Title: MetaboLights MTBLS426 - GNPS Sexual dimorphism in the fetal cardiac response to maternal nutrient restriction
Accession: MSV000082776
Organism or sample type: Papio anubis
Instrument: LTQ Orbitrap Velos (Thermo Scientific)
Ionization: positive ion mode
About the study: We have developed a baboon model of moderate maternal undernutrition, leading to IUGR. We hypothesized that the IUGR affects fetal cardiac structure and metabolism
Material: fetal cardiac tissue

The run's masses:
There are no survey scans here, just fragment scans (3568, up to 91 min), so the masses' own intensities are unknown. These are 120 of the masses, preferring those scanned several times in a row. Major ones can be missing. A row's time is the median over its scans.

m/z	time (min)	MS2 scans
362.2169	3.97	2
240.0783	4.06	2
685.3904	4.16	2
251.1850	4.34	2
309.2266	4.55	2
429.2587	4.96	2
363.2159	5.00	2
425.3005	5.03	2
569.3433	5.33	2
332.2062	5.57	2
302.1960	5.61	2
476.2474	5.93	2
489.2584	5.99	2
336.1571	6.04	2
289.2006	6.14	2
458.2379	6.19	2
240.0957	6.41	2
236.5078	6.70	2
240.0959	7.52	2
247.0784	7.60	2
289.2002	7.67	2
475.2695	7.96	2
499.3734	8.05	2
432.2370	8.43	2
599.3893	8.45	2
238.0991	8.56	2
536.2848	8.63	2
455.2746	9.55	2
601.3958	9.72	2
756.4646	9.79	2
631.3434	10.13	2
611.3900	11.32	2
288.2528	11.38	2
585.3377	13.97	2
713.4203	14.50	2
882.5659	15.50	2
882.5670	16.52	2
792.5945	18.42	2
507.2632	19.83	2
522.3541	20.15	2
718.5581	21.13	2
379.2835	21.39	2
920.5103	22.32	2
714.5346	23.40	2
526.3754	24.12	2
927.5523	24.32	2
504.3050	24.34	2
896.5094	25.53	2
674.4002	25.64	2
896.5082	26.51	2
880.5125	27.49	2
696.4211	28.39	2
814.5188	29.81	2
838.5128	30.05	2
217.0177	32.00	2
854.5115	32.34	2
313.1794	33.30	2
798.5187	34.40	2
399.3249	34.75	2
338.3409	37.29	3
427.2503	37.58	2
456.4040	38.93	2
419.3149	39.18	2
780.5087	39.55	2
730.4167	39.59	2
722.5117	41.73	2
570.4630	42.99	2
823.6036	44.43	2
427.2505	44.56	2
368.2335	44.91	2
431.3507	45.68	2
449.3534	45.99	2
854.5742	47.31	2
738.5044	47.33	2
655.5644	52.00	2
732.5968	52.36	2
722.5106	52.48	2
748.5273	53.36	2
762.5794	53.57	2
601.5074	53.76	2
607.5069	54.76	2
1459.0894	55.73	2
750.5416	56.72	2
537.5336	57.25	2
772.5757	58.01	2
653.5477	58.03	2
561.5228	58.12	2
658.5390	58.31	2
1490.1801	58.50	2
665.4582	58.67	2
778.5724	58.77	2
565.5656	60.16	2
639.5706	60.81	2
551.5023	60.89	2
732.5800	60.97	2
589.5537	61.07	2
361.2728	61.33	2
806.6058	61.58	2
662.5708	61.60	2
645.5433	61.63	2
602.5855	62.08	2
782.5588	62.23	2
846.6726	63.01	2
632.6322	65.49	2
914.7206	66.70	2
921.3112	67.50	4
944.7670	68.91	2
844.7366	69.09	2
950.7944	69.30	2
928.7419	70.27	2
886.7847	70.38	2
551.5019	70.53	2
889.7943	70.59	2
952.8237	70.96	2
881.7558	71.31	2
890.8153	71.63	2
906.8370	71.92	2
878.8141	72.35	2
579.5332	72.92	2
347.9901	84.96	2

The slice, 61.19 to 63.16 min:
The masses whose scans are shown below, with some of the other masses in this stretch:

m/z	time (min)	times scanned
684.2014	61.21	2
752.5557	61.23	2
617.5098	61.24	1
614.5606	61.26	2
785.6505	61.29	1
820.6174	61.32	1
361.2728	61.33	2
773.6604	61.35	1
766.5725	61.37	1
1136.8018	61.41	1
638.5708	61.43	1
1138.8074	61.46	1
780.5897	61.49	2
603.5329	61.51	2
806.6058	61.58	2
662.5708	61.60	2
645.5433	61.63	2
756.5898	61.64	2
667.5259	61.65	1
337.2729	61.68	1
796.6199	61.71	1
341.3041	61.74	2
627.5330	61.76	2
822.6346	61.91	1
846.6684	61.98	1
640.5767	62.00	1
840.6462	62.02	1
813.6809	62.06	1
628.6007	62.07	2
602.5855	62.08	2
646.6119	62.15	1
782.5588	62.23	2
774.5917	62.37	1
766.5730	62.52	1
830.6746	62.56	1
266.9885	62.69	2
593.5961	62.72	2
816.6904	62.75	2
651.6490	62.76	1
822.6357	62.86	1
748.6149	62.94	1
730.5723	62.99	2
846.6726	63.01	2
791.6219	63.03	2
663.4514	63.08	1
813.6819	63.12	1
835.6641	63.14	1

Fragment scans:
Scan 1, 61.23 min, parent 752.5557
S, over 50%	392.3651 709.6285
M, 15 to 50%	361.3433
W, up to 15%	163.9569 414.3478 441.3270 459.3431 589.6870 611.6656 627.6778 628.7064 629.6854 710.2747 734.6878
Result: Ion formula probably C43H79NO7P+. This scan alone may not settle the call. Much of the strong signal is not assigned to this ion.

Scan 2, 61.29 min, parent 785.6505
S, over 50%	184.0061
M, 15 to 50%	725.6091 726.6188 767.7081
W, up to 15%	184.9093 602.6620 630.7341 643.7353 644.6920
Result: Ion formula probably C45H90N2O6P+. This scan alone may not settle the call.

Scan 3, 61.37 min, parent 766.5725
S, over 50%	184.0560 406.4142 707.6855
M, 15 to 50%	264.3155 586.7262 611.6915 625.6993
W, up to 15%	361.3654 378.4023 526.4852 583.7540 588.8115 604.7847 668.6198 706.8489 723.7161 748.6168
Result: Ion formula probably C44H81NO7P+. Much of the strong signal is not assigned to this ion.

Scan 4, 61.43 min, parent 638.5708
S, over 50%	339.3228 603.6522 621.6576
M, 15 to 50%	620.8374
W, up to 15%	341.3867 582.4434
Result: Ion formula C39H76NO5+; adduct and structure open. This scan alone may not settle the call. Much of the strong signal is not assigned to this ion.

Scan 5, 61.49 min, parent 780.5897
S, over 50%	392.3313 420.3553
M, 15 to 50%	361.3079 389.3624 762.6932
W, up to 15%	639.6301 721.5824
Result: Ion formula C45H83NO7P+; adduct and structure open. This scan alone may not settle the call.

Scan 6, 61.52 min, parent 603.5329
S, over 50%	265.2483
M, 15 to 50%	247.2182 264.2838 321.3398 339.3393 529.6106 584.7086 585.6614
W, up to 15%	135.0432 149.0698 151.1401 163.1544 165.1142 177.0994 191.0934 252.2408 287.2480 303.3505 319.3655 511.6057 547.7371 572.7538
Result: Ion formula probably C39H71O4+. Much of the strong signal is not assigned to this ion.

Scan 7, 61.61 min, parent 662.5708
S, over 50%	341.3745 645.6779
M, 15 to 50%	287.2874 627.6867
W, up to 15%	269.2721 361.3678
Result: Ion formula C41H76NO5+; adduct and structure open. This scan alone may not settle the call. Much of the strong signal is not assigned to this ion.

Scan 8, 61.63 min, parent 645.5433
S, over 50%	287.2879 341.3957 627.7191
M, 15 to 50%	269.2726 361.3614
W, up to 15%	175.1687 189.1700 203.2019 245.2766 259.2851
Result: Ion formula C41H73O5+; adduct and structure open. This scan alone may not settle the call. Much of the strong signal is not assigned to this ion.

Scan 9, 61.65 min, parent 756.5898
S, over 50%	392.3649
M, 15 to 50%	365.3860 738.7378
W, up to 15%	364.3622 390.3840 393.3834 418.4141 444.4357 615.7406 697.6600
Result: Ion formula C43H83NO7P+; adduct and structure open. Class: Glycerophospholipids. This scan alone may not settle the call.

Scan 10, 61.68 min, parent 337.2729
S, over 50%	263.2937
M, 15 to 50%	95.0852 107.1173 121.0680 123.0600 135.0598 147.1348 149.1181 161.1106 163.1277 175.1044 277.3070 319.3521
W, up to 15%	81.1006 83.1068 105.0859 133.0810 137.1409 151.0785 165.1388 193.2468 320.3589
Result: Ion formula probably C21H37O3+. Much of the strong signal is not assigned to this ion.

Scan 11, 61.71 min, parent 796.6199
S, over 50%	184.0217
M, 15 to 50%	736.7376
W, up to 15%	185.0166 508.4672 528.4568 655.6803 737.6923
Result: Ion formula probably C46H87NO7P+. Much of the strong signal is not assigned to this ion.

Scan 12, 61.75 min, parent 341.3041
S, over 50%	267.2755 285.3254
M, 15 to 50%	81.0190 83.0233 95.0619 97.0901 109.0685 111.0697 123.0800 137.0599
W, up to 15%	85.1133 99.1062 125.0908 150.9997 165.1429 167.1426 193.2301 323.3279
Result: Ion formula C21H41O3+; adduct and structure open. This scan alone may not settle the call. Much of the strong signal is not assigned to this ion.

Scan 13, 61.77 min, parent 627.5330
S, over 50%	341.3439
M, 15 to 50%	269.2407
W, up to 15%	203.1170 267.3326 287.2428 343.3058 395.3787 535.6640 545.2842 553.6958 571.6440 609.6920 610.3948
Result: Ion formula probably C41H71O4+. This scan alone may not settle the call.

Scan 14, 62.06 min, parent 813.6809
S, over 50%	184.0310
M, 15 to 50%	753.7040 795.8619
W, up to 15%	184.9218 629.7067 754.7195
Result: Probably SM 42:2;O2, C47H93N2O6P, as [M+H]+. This ion alone may not settle the call.

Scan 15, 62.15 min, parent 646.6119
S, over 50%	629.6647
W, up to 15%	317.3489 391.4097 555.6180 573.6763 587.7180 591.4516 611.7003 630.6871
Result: Ion formula C42H80NO3+; adduct and structure open. This scan alone may not settle the call. Much of the strong signal is not assigned to this ion.

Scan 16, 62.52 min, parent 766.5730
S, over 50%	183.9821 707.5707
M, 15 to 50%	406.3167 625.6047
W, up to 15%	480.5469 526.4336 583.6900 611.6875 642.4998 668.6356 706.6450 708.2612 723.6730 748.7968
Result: A weak lead: PC 36:3, C44H82NO8P, [M+H-H2O]+.

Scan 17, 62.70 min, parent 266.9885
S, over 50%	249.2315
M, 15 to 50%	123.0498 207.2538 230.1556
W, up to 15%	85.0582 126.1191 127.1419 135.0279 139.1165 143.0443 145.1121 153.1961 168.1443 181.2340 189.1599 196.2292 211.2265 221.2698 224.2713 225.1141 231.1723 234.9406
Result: Likely inorganic or metal-containing ion. This scan alone may not settle the call.

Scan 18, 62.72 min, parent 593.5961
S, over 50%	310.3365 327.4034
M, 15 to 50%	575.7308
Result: Ion formula C38H77N2O2+; adduct and structure open. This scan alone may not settle the call. Much of the strong signal is not assigned to this ion.

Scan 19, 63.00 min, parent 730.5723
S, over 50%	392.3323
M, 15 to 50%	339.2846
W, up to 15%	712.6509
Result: Ion formula probably C41H81NO7P+. Class: Glycerophospholipids.
Annotated peaks: 392.3323 C28H42N+

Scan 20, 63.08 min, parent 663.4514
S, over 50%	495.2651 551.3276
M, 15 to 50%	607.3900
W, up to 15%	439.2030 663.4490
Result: [M+H]+ of C42H63O4P, probably Tris(2,4-di-tert-butylphenyl)phosphate, CC(C)(C)c1ccc(OP(=O)(Oc2ccc(C(C)(C)C)cc2C(C)(C)C)Oc2ccc(C(C)(C)C)cc2C(C)(C)C)c(C(C)(C)C)c1. Class: Organic phosphoric acids and derivatives.
Structure candidates for C42H63O4P [M+H]+, most likely first: Tris(2,4-di-tert-butylphenyl)phosphate, CC(C)(C)c1ccc(OP(=O)(Oc2ccc(C(C)(C)C)cc2C(C)(C)C)Oc2ccc(C(C)(C)C)cc2C(C)(C)C)c(C(C)(C)C)c1: 0.80 | tris(3,5-ditert-butylphenyl) phosphate, CC(C)(C)c1cc(OP(=O)(Oc2cc(C(C)(C)C)cc(C(C)(C)C)c2)Oc2cc(C(C)(C)C)cc(C(C)(C)C)c2)cc(C(C)(C)C)c1: 0.04 | something else: 0.16
Annotated peaks: 439.2030 C26H32O4P+ | 495.2651 C30H40O4P+ (loss of C12H24) | 551.3276 C34H48O4P+ (loss of C8H16) | 607.3900 C38H56O4P+ (loss of C4H8) | 663.4490 C42H64O4P+ precursor

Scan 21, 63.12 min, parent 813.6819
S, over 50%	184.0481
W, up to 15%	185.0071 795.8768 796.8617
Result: Ion formula probably C47H94N2O6P+.

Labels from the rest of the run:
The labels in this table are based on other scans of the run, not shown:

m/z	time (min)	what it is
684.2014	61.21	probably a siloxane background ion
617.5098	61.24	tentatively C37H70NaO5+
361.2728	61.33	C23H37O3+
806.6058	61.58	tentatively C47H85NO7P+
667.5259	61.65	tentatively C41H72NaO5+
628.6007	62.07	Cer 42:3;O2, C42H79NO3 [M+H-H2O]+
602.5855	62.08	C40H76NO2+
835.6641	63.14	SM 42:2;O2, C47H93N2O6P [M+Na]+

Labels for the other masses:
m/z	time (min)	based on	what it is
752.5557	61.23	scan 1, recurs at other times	tentatively C43H79NO7P+ (the spectrum may be mixed) (perhaps background, or a peak's tail)
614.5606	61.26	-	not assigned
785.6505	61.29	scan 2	tentatively C45H90N2O6P+
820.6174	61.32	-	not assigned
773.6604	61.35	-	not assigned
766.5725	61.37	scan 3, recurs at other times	tentatively C44H81NO7P+ (the spectrum may be mixed) (perhaps background, or a peak's tail)
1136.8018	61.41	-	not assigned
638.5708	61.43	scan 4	probably C39H76NO5+ (the spectrum may be mixed)
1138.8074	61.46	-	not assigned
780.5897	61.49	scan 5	probably C45H83NO7P+
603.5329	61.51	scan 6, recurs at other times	tentatively C39H71O4+ (the spectrum may be mixed) (perhaps background, or a peak's tail)
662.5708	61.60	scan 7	probably C41H76NO5+ (the spectrum may be mixed)
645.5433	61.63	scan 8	probably C41H73O5+ (the spectrum may be mixed)
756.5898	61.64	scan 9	probably C43H83NO7P+
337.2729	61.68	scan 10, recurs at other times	tentatively C21H37O3+ (the spectrum may be mixed) (perhaps background, or a peak's tail)
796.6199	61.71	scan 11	tentatively C46H87NO7P+ (the spectrum may be mixed)
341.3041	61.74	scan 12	probably C21H41O3+ (the spectrum may be mixed)
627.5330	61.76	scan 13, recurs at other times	tentatively C41H71O4+ (perhaps background, or a peak's tail)
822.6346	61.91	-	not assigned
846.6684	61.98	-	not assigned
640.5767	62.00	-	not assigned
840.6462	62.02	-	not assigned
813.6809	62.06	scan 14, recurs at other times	likely SM 42:2;O2, C47H93N2O6P [M+H]+ (perhaps background, or a peak's tail)
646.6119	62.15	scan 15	probably C42H80NO3+ (the spectrum may be mixed)
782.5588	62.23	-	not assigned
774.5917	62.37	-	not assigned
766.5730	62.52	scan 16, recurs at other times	tentatively PC 36:3, C44H82NO8P [M+H-H2O]+ (perhaps background, or a peak's tail)
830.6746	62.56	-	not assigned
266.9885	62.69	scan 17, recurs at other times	probably an inorganic or metal-containing ion (perhaps background, or a peak's tail)
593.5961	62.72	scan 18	probably C38H77N2O2+ (the spectrum may be mixed)
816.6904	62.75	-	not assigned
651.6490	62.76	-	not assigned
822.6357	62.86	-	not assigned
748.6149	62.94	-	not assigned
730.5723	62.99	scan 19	tentatively C41H81NO7P+
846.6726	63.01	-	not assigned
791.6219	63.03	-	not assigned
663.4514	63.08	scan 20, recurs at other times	likely Tris(2,4-di-tert-butylphenyl)phosphate, C42H63O4P [M+H]+, usually a lab contaminant (perhaps background, or a peak's tail)
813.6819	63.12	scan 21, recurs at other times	tentatively C47H94N2O6P+ (perhaps background, or a peak's tail)